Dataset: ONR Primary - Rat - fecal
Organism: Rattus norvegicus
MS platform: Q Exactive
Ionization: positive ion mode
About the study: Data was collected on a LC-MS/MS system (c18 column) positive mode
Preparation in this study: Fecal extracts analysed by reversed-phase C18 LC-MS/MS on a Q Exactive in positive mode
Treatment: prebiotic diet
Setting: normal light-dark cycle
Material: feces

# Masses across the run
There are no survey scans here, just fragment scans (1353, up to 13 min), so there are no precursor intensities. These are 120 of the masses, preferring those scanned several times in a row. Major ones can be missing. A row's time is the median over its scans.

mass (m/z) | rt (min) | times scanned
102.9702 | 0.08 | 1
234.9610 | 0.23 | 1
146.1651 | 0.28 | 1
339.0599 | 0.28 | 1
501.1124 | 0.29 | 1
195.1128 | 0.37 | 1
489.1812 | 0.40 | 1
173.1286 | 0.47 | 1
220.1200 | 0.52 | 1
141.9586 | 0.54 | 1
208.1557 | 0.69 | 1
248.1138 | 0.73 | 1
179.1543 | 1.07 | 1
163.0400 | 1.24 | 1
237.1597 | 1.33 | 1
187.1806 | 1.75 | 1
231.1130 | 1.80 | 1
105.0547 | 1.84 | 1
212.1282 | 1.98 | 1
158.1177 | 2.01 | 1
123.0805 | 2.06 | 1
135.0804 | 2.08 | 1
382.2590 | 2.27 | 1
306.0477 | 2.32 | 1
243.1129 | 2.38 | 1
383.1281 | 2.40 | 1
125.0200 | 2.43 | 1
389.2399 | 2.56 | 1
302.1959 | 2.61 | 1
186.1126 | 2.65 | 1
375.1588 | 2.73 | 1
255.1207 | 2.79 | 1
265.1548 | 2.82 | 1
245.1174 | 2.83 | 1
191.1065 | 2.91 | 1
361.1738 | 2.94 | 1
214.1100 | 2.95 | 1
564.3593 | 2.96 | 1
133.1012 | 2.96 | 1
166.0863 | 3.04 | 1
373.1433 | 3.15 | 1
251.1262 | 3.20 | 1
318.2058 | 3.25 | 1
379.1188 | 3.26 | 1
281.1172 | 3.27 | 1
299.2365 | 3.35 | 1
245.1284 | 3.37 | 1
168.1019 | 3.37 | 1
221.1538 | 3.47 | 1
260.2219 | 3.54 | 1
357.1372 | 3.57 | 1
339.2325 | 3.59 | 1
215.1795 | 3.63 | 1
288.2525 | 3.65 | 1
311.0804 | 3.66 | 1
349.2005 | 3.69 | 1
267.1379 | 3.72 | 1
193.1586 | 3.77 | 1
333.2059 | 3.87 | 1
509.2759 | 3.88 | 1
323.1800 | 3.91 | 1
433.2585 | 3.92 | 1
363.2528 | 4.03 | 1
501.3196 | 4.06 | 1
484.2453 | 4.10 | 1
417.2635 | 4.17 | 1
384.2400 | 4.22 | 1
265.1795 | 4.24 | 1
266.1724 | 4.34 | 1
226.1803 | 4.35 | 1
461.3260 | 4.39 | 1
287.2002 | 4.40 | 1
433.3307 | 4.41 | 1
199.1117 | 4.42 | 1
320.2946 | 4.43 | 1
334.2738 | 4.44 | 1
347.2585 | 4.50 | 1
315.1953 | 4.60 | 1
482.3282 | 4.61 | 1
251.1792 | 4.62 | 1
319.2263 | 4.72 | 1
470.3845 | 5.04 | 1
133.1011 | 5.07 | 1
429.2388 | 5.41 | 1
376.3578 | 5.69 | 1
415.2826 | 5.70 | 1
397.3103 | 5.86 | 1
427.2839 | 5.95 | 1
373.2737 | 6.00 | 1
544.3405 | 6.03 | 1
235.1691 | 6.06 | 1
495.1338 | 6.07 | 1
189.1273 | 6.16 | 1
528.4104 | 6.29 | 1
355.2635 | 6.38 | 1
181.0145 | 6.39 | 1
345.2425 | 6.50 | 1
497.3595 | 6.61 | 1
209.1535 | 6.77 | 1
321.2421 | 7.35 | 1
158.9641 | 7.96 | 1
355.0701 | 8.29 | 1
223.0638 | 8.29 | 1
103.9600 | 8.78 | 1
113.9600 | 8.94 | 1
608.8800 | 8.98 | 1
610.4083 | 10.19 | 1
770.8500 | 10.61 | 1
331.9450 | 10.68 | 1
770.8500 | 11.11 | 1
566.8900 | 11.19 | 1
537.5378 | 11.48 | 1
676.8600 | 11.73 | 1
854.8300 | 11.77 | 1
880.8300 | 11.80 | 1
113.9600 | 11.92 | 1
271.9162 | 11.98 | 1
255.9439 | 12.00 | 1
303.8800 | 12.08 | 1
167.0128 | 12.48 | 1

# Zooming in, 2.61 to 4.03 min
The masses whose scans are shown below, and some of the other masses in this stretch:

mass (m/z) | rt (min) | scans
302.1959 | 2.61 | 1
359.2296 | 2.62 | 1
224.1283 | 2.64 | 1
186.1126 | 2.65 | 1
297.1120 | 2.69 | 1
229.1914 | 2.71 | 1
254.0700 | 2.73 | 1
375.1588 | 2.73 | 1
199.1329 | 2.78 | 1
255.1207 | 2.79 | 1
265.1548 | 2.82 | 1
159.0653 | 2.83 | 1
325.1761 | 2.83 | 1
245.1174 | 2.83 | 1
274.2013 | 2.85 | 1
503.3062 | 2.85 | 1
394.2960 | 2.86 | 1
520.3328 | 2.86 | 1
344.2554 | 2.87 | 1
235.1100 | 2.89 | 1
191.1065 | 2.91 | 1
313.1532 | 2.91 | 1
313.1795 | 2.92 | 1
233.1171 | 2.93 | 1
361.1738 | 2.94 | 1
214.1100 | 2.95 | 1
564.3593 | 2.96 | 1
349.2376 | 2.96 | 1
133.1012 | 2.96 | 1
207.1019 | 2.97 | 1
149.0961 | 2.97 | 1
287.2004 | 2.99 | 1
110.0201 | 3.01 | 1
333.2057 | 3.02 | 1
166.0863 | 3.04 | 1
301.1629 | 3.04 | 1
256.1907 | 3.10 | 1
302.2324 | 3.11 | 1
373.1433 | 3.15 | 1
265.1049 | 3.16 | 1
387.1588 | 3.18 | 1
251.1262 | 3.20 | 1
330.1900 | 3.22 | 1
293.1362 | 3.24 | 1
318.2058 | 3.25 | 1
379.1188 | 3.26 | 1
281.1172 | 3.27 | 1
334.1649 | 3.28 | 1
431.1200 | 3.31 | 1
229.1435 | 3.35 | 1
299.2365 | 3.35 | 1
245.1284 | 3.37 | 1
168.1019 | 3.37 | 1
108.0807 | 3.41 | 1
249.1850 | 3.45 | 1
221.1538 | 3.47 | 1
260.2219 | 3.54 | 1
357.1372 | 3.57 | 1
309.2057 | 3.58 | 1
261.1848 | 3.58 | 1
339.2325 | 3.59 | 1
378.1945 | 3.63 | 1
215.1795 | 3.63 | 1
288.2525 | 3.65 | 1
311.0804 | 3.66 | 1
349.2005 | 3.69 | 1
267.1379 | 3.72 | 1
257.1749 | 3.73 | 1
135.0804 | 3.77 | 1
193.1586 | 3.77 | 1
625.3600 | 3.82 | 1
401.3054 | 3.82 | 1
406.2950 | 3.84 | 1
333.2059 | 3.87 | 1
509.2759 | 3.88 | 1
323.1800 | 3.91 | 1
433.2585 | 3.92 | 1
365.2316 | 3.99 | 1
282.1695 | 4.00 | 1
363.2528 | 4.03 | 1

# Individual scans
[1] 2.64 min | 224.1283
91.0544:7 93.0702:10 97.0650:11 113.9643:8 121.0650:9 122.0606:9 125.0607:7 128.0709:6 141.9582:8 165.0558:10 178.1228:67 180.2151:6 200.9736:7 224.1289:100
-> Ion formula C12H18NO3+; adduct and structure open. (p = 0.97).
Peak assignments:
  m/z 91.0544 C7H7+
  m/z 93.0702 C7H9+
  m/z 97.0650 C6H9O+
  m/z 121.0650 C8H9O+
  m/z 122.0606 C7H8NO+
  m/z 125.0607 C7H9O2+ loss of C5H9NO
  m/z 128.0709 C6H10NO2+ loss of C6H8O
  m/z 165.0558 C9H9O3+ loss of C3H9N
  m/z 178.1228 C11H16NO+ loss of CH2O2
  m/z 224.1289 precursor

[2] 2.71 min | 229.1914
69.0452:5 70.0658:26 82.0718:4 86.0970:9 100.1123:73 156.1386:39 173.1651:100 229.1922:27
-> Likely N-[6-(propanoylamino)hexyl]propanamide, CCC(=O)NCCCCCCNC(=O)CC (C12H24N2O2, [M+H]+). (p = 0.72). Likely class: Carboxylic acids and derivatives.
Peak assignments:
  m/z 69.0452 C3H5N2+
  m/z 70.0658 C4H8N+
  m/z 86.0970 C5H12N+
  m/z 100.1123 C6H14N+
  m/z 156.1386 C9H18NO+ from *CCCCCCNC(=O)CC
  m/z 173.1651 C9H21N2O+ from *NCCCCCCNC(=O)CC
  m/z 229.1922 precursor
Structure candidates for C12H24N2O2 [M+H]+, most likely first:
  N-[6-(propanoylamino)hexyl]propanamide, CCC(=O)NCCCCCCNC(=O)CC: 0.72
  not listed: 0.28

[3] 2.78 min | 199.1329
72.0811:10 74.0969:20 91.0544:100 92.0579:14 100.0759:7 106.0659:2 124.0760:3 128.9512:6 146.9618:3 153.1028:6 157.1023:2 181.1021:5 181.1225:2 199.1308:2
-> Ion formula probably C11H19O3+. (p = 0.60).
Peak assignments:
  m/z 91.0544 C7H7+

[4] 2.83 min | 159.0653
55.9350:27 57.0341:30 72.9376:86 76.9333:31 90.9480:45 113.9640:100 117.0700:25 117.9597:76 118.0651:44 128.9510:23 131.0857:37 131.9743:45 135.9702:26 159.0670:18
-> Ion formula probably C7H11O4+. A better scan would help confirm this. Much of the strong signal is not assigned to this ion.

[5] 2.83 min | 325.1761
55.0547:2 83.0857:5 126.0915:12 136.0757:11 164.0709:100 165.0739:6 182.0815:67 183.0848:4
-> Ion formula probably C16H25N2O5+. The call may need more than this one scan. (p = 0.69).
Peak assignments:
  m/z 83.0857 C6H11+
  m/z 126.0915 C7H12NO+
  m/z 136.0757 C8H10NO+
  m/z 164.0709 C9H10NO2+
  m/z 182.0815 C9H12NO3+

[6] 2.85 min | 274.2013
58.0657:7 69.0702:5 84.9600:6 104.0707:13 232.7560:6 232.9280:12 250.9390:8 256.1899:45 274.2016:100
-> Ion formula C14H28NO4+; adduct and structure open. (p = 0.99). Likely class: Carboxylic acids and derivatives.
Peak assignments:
  m/z 58.0657 C3H8N+
  m/z 69.0702 C5H9+
  m/z 104.0707 C4H10NO2+
  m/z 256.1899 C14H26NO3+ loss of H2O
  m/z 274.2016 precursor

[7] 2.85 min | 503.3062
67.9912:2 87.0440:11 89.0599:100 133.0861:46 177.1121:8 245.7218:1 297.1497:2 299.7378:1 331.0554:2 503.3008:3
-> Likely undecaethylene glycol, OCCOCCOCCOCCOCCOCCOCCOCCOCCOCCOCCO (C22H46O12, [M+H]+). (p = 0.86). Likely class: Organooxygen compounds.
Peak assignments:
  m/z 87.0440 C4H7O2+
  m/z 89.0599 C4H9O2+ from *CCOCCO
  m/z 133.0861 C6H13O3+ from *CCOCCOCCO
  m/z 177.1121 C8H17O4+ from *CCOCCOCCOCCO
Structure candidates for C22H46O12 [M+H]+, most likely first:
  undecaethylene glycol, OCCOCCOCCOCCOCCOCCOCCOCCOCCOCCOCCO: 0.86
  not listed: 0.14

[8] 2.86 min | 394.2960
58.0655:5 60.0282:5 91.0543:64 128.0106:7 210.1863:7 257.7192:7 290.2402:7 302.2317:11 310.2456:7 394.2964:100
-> Ion formula probably C23H40NO4+. A better scan would help confirm this. (p = 0.70).
Peak assignments:
  m/z 58.0655 C3H8N+
  m/z 91.0543 C7H7+
  m/z 128.0106 C5H4O4+•
  m/z 210.1863 C13H24NO+
  m/z 302.2317 C16H32NO4+ loss of C7H8
  m/z 394.2964 precursor

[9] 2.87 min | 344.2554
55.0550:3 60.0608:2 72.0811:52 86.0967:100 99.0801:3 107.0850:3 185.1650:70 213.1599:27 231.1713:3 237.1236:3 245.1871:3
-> Ion C17H34N3O4+, likely [M+H]+ of C17H33N3O4; structure open. (p = 0.99). Likely class: Polypeptides.
Peak assignments:
  m/z 72.0811 C4H10N+
  m/z 86.0967 C5H12N+
  m/z 185.1650 C10H21N2O+
  m/z 213.1599 C11H21N2O2+
Structure candidates for C17H33N3O4 [M+H]+, most likely first:
  Val-Ile-Ile, CCC(C)C(NC(=O)C(NC(=O)C(N)C(C)C)C(C)CC)C(=O)O: 0.06
  Val-Ile-Leu, CCC(C)C(NC(=O)C(N)C(C)C)C(=O)NC(CC(C)C)C(=O)O: 0.04
  Val-Leu-Ile, CCC(C)C(NC(=O)C(CC(C)C)NC(=O)C(N)C(C)C)C(=O)O: 0.03
  not listed: 0.87

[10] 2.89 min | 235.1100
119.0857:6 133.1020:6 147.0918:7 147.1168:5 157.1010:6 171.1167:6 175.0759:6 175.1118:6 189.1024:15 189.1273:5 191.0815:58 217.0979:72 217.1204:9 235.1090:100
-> Ion C12H15N2O3+, likely [M+H]+ of C12H14N2O3; structure open. (p = 0.83).
Peak assignments:
  m/z 119.0857 C9H11+
  m/z 133.1020 C10H13+
  m/z 147.0918 C9H11N2+ loss of C3H4O3
  m/z 147.1168 C11H15+ loss of CN2O3
  m/z 175.0759 C11H11O2+ loss of CH4N2O
  m/z 189.1024 C11H13N2O+ loss of CH2O2
  m/z 191.0815 C10H11N2O2+ loss of C2H4O
  m/z 217.0979 C12H13N2O2+ loss of H2O
  m/z 235.1090 precursor

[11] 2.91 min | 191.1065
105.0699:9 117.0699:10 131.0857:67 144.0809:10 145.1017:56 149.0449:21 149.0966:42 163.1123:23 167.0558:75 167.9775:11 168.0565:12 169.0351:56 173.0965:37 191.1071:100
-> Ion formula C12H15O2+; adduct and structure open. (p = 0.99).
Peak assignments:
  m/z 105.0699 C8H9+ loss of C4H6O2
  m/z 117.0699 C9H9+ loss of C3H6O2
  m/z 131.0857 C10H11+ loss of C2H4O2
  m/z 145.1017 C11H13+ loss of CH2O2
  m/z 149.0966 C10H13O+ loss of C2H2O
  m/z 163.1123 C11H15O+ loss of CO
  m/z 173.0965 C12H13O+ loss of H2O
  m/z 191.1071 precursor

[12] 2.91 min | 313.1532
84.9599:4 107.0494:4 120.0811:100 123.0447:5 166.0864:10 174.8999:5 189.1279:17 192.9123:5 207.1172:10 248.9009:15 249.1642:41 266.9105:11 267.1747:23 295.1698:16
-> Likely Phe-Phe, NC(Cc1ccccc1)C(=O)NC(Cc1ccccc1)C(=O)O or a close isomer (C18H20N2O3, [M+H]+). (p = 0.84). Likely class: Carboxylic acids and derivatives.
Peak assignments:
  m/z 107.0494 C7H7O+
  m/z 120.0811 C8H10N+
  m/z 123.0447 C7H7O2+
  m/z 166.0864 C9H12NO2+
  m/z 189.1279 C13H17O+
  m/z 207.1172 C16H15+

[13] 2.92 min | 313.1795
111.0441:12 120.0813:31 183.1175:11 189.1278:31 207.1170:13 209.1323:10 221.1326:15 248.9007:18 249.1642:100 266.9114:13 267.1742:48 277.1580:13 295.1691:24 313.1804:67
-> Mass differences fit H2O to 295.1691, 2 H2O to 277.1580, CH2O2 to 267.1742, CH2O2 + H2O to 249.1642. Fragments with one fitting formula: 120.0813 C8H10N+, 111.0441 C6H7O2+. Possible markers: 120.0813 (phenylalanine immonium).

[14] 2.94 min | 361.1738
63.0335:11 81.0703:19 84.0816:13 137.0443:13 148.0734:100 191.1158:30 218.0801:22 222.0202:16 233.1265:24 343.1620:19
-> Candidate ion formulas, none certain: C17H26N2NaO5+, score 0.08. Fragments with one fitting formula: 84.0816 C5H10N+, 81.0703 C6H9+.

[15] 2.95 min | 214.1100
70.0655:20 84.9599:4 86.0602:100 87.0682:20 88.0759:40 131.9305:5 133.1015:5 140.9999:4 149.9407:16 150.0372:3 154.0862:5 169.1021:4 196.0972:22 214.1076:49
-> Ion C10H16NO4+, likely [M+H]+ of C10H15NO4; structure open. (p = 0.80).
Peak assignments:
  m/z 70.0655 C4H8N+
  m/z 86.0602 C4H8NO+
  m/z 88.0759 C4H10NO+
  m/z 154.0862 C8H12NO2+ loss of C2H4O2
  m/z 196.0972 C10H14NO3+ loss of H2O
  m/z 214.1076 precursor

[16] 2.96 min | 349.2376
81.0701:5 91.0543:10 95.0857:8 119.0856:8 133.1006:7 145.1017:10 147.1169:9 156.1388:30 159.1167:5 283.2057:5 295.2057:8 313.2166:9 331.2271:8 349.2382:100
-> Ion formula C21H33O4+; adduct and structure open. (p = 1.00).
Peak assignments:
  m/z 81.0701 C6H9+
  m/z 91.0543 C7H7+
  m/z 95.0857 C7H11+
  m/z 119.0856 C9H11+
  m/z 133.1006 C10H13+
  m/z 145.1017 C11H13+
  m/z 147.1169 C11H15+
  m/z 159.1167 C12H15+
  m/z 283.2057 C20H27O+
  m/z 295.2057 C21H27O+ loss of 3 H2O
  m/z 313.2166 C21H29O2+ loss of 2 H2O
  m/z 331.2271 C21H31O3+ loss of H2O
  m/z 349.2382 precursor

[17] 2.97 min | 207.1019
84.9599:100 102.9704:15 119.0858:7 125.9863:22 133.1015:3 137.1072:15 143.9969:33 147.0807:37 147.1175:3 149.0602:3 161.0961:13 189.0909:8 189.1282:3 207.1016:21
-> Likely calcium adduct ion: CaC6H19N2O3+. (p = 0.75)

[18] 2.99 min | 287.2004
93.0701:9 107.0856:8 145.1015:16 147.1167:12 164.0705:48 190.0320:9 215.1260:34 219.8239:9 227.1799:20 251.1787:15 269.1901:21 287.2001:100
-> Ion formula C19H27O2+; adduct and structure open. (p = 0.95).
Peak assignments:
  m/z 93.0701 C7H9+
  m/z 107.0856 C8H11+
  m/z 145.1015 C11H13+
  m/z 147.1167 C11H15+
  m/z 227.1799 C17H23+ loss of C2H4O2
  m/z 251.1787 C19H23+ loss of 2 H2O
  m/z 269.1901 C19H25O+ loss of H2O
  m/z 287.2001 precursor
Structure candidates, most likely first:
  11-Ketoandrosterone, CC12CC(=O)C3C(CCC4CC(O)CCC43C)C1CCC2=O as [M+H-H2O]+: 0.11
  CC12CCC(=O)CC1CCC1C2CCC23CC12CCC3=O as [M+H]+: 0.09
  CC12CCC3C(CCC4=CCCC(=O)C43C)C1CCC2=O as [M+H]+: 0.09
  not listed: 0.71

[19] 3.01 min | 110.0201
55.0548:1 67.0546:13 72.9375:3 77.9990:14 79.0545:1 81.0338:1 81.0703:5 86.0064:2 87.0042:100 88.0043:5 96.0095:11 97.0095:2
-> Reads as inorganic or metal-containing ion. A better scan would help confirm this. (p = 0.90)

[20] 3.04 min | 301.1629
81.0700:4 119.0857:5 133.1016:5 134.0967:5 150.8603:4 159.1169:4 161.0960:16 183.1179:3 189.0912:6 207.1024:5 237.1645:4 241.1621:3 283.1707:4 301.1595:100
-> Fragments with one fitting formula: 159.1169 C12H15+, 134.0967 C9H12N+, 133.1016 C10H13+, 119.0857 C9H11+, 81.0700 C6H9+.

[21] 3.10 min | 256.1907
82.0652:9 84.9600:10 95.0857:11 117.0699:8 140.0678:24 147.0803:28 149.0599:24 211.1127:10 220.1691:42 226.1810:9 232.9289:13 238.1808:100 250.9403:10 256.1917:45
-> Ion formula C14H26NO3+; adduct and structure open. (p = 0.96).
Peak assignments:
  m/z 82.0652 C5H8N+
  m/z 95.0857 C7H11+
  m/z 117.0699 C9H9+
  m/z 220.1691 C14H22NO+ loss of 2 H2O
  m/z 226.1810 C13H24NO2+ loss of CH2O
  m/z 238.1808 C14H24NO2+ loss of H2O
  m/z 256.1917 precursor

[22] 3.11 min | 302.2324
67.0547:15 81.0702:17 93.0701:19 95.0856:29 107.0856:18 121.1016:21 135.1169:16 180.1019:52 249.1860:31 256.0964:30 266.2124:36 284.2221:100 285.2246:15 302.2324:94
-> Ion formula probably C16H32NO4+. (p = 0.78).
Peak assignments:
  m/z 67.0547 C5H7+
  m/z 81.0702 C6H9+
  m/z 93.0701 C7H9+
  m/z 95.0856 C7H11+
  m/z 107.0856 C8H11+
  m/z 121.1016 C9H13+
  m/z 135.1169 C10H15+
  m/z 249.1860 C16H25O2+ loss of 2 H2O + NH3
  m/z 266.2124 C16H28NO2+ loss of 2 H2O
  m/z 284.2221 C16H30NO3+ loss of H2O
  m/z 302.2324 precursor

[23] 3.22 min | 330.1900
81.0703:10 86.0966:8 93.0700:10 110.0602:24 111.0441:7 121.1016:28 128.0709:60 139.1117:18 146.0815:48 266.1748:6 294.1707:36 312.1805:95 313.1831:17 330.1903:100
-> C16H28NO6+ fits the precursor's mass; [M+H]+ of C16H27NO6. Structure not assigned.
Peak assignments:
  m/z 81.0703 C6H9+
  m/z 86.0966 C5H12N+
  m/z 93.0700 C7H9+
  m/z 110.0602 C6H8NO+
  m/z 111.0441 C6H7O2+
  m/z 121.1016 C9H13+
  m/z 128.0709 C6H10NO2+
  m/z 139.1117 C9H15O+
  m/z 146.0815 C6H12NO3+
  m/z 266.1748 C15H24NO3+ loss of CH2O2 + H2O
  m/z 294.1707 C16H24NO4+ loss of 2 H2O
  m/z 312.1805 C16H26NO5+ loss of H2O
  m/z 330.1903 precursor

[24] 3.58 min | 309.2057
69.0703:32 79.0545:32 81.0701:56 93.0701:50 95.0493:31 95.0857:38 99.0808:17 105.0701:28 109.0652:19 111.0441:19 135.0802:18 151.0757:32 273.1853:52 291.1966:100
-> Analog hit: FA 18:2;O3 | [M+H-2H2O]+ | delta +15.9949 | +O. Ion formula C18H29O4+. The scaffold is a hypothesis.
Peak assignments:
  m/z 69.0703 C5H9+
  m/z 79.0545 C6H7+
  m/z 81.0701 C6H9+
  m/z 93.0701 C7H9+
  m/z 95.0493 C6H7O+
  m/z 95.0857 C7H11+
  m/z 99.0808 C6H11O+
  m/z 105.0701 C8H9+
  m/z 109.0652 C7H9O+
  m/z 111.0441 C6H7O2+
  m/z 135.0802 C9H11O+
  m/z 151.0757 C9H11O2+
  m/z 273.1853 C18H25O2+ loss of 2 H2O
  m/z 291.1966 C18H27O3+ loss of H2O

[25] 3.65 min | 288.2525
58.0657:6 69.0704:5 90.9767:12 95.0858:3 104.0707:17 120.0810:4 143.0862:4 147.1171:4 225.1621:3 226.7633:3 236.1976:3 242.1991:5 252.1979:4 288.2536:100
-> Ion formula probably C16H34NO3+. (p = 0.55).
Peak assignments:
  m/z 58.0657 C3H8N+
  m/z 69.0704 C5H9+
  m/z 95.0858 C7H11+
  m/z 104.0707 C4H10NO2+
  m/z 120.0810 C8H10N+
  m/z 147.1171 C11H15+
  m/z 288.2536 precursor

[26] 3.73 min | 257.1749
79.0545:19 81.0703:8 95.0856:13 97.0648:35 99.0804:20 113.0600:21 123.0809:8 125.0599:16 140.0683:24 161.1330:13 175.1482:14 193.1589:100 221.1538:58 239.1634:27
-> Ion formula C14H25O4+; adduct and structure open. (p = 1.00).
Peak assignments:
  m/z 79.0545 C6H7+
  m/z 81.0703 C6H9+
  m/z 95.0856 C7H11+
  m/z 97.0648 C6H9O+
  m/z 99.0804 C6H11O+
  m/z 113.0600 C6H9O2+
  m/z 123.0809 C8H11O+
  m/z 125.0599 C7H9O2+
  m/z 161.1330 C12H17+
  m/z 175.1482 C13H19+
  m/z 193.1589 C13H21O+ loss of CH2O2 + H2O
  m/z 221.1538 C14H21O2+ loss of 2 H2O
  m/z 239.1634 C14H23O3+ loss of H2O

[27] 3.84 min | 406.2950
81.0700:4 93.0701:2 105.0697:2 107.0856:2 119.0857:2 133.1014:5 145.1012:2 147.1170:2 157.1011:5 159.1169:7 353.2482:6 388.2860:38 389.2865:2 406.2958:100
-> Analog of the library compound (COC(=O)CCC(C)C1CCC2C3CC(=O)C4CC(O)CCC4(C)C3CCC12C); mass difference +0.9952, +N -CH. That gives C24H39NO4 ([M+H]+). The formula is firmer than the structure.
Peak assignments:
  m/z 81.0700 C6H9+
  m/z 93.0701 C7H9+
  m/z 105.0697 C8H9+
  m/z 107.0856 C8H11+
  m/z 119.0857 C9H11+
  m/z 133.1014 C10H13+
  m/z 145.1012 C11H13+
  m/z 147.1170 C11H15+
  m/z 157.1011 C12H13+
  m/z 159.1169 C12H15+
  m/z 388.2860 C24H38NO3+ loss of H2O
  m/z 406.2958 precursor

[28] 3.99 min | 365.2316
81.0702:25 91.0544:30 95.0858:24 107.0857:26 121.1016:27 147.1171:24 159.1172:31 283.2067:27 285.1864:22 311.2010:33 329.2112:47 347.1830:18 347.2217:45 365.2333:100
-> Ion C21H33O5+, likely [M+H]+ of C21H32O5; structure open. (p = 0.70).
Peak assignments:
  m/z 81.0702 C6H9+
  m/z 91.0544 C7H7+
  m/z 95.0858 C7H11+
  m/z 107.0857 C8H11+
  m/z 121.1016 C9H13+
  m/z 147.1171 C11H15+
  m/z 159.1172 C12H15+
  m/z 283.2067 C20H27O+
  m/z 285.1864 C19H25O2+
  m/z 311.2010 C21H27O2+ loss of 3 H2O
  m/z 329.2112 C21H29O3+ loss of 2 H2O
  m/z 347.2217 C21H31O4+ loss of H2O
  m/z 365.2333 precursor
Structure candidates for C21H32O5 [M+H]+, most likely first:
  3a,11b,21-Trihydroxy-20-oxo-5b-pregnan-18-al, CC12CCC(O)CC1CCC1C2C(O)CC2(C=O)C(C(=O)CO)CCC12: 0.25
  Tetrahydrocortisone, CC12CCC(O)CC1CCC1C2C(=O)CC2(C)C1CCC2(O)C(=O)CO: 0.21
  not listed: 0.54

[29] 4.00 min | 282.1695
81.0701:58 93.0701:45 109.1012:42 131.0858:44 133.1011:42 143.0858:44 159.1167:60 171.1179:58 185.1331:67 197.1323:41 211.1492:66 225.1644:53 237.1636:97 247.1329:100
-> Ion C15H24NO4+, likely [M+NH4]+ of C15H20O4; structure open. (p = 0.96).
Peak assignments:
  m/z 81.0701 C6H9+
  m/z 93.0701 C7H9+
  m/z 109.1012 C8H13+
  m/z 131.0858 C10H11+
  m/z 133.1011 C10H13+
  m/z 143.0858 C11H11+
  m/z 159.1167 C12H15+
  m/z 171.1179 C13H15+
  m/z 185.1331 C14H17+
  m/z 247.1329 C15H19O3+ loss of H2O + NH3

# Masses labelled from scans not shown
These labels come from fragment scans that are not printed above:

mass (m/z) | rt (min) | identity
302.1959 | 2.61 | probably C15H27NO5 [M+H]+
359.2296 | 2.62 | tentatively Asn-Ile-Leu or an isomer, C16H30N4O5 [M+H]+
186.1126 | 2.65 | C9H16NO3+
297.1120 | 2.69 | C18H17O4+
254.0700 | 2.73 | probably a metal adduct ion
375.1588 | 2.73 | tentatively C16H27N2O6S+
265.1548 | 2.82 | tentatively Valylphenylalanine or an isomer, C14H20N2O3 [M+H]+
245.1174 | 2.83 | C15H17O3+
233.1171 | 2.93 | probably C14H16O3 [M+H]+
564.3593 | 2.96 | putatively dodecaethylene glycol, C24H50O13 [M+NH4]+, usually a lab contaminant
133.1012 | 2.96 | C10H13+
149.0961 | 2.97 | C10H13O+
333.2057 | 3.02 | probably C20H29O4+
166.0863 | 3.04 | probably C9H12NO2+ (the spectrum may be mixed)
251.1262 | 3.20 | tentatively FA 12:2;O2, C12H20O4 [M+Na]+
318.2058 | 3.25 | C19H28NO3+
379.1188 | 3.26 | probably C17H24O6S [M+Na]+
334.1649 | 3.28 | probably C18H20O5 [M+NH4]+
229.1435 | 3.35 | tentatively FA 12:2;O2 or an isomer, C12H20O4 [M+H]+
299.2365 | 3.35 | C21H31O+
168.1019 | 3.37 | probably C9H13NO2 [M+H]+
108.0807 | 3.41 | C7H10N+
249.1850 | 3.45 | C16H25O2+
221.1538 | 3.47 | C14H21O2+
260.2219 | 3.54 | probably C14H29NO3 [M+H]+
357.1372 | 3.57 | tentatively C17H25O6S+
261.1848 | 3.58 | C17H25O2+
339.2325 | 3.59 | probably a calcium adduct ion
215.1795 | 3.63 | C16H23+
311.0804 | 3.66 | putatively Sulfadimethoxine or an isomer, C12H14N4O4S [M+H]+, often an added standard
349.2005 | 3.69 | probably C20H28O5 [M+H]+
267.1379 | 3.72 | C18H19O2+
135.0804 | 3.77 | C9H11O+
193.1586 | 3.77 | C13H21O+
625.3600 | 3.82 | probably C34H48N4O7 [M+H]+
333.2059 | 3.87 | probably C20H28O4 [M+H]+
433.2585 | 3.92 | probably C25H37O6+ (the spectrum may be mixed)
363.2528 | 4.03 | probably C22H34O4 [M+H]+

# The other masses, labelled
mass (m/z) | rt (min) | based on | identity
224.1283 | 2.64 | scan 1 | C12H18NO3+
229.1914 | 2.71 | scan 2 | likely N-[6-(propanoylamino)hexyl]propanamide, C12H24N2O2 [M+H]+
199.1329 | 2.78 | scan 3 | tentatively C11H19O3+
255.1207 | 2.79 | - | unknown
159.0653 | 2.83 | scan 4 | tentatively C7H11O4+ (the spectrum may be mixed)
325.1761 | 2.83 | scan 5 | tentatively C16H25N2O5+
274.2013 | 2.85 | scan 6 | C14H28NO4+
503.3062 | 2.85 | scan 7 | likely undecaethylene glycol, C22H46O12 [M+H]+, usually a lab contaminant
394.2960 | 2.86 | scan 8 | tentatively C23H40NO4+
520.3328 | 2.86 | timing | probably [M+NH4]+ of the molecule that gives 503.3062 (likely undecaethylene glycol), usually a lab contaminant
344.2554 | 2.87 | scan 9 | probably C17H33N3O4 [M+H]+
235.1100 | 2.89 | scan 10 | probably C12H14N2O3 [M+H]+
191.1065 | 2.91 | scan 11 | C12H15O2+
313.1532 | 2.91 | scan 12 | likely Phe-Phe or an isomer, C18H20N2O3 [M+H]+
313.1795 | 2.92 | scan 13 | unknown
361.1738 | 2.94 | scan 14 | unknown
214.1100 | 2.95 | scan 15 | probably C10H15NO4 [M+H]+
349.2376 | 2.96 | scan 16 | C21H33O4+
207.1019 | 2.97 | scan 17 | probably a calcium adduct ion
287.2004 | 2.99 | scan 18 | C19H27O2+
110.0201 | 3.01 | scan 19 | probably an inorganic or metal-containing ion
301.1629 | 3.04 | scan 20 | unknown
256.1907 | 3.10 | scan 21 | C14H26NO3+
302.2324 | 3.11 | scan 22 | tentatively C16H32NO4+
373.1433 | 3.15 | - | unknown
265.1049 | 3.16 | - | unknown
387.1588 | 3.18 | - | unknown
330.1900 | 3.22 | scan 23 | probably C16H27NO6 [M+H]+
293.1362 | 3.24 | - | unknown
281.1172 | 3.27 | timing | probably [M+H-2H2O]+ of the molecule that gives 334.1649 (C18H20O5)
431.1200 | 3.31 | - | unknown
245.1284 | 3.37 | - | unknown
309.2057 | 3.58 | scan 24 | C18H29O4+
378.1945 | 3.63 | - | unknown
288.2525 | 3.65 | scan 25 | tentatively C16H34NO3+
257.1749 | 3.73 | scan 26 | C14H25O4+
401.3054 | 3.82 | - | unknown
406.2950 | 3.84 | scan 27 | probably C24H39NO4 [M+H]+
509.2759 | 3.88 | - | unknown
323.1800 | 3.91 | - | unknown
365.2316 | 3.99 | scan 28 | probably C21H32O5 [M+H]+
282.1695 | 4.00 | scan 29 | probably C15H20O4 [M+NH4]+

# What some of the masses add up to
- At 2.85 min, 2 masses probably come from one molecule, likely undecaethylene glycol (C22H46O12), usually a lab contaminant: 503.3062 [M+H]+ and 520.3328 [M+NH4]+.
- At 3.28 min, 2 masses probably come from one molecule, C18H20O5: 334.1649 [M+NH4]+ and 281.1172 [M+H-2H2O]+.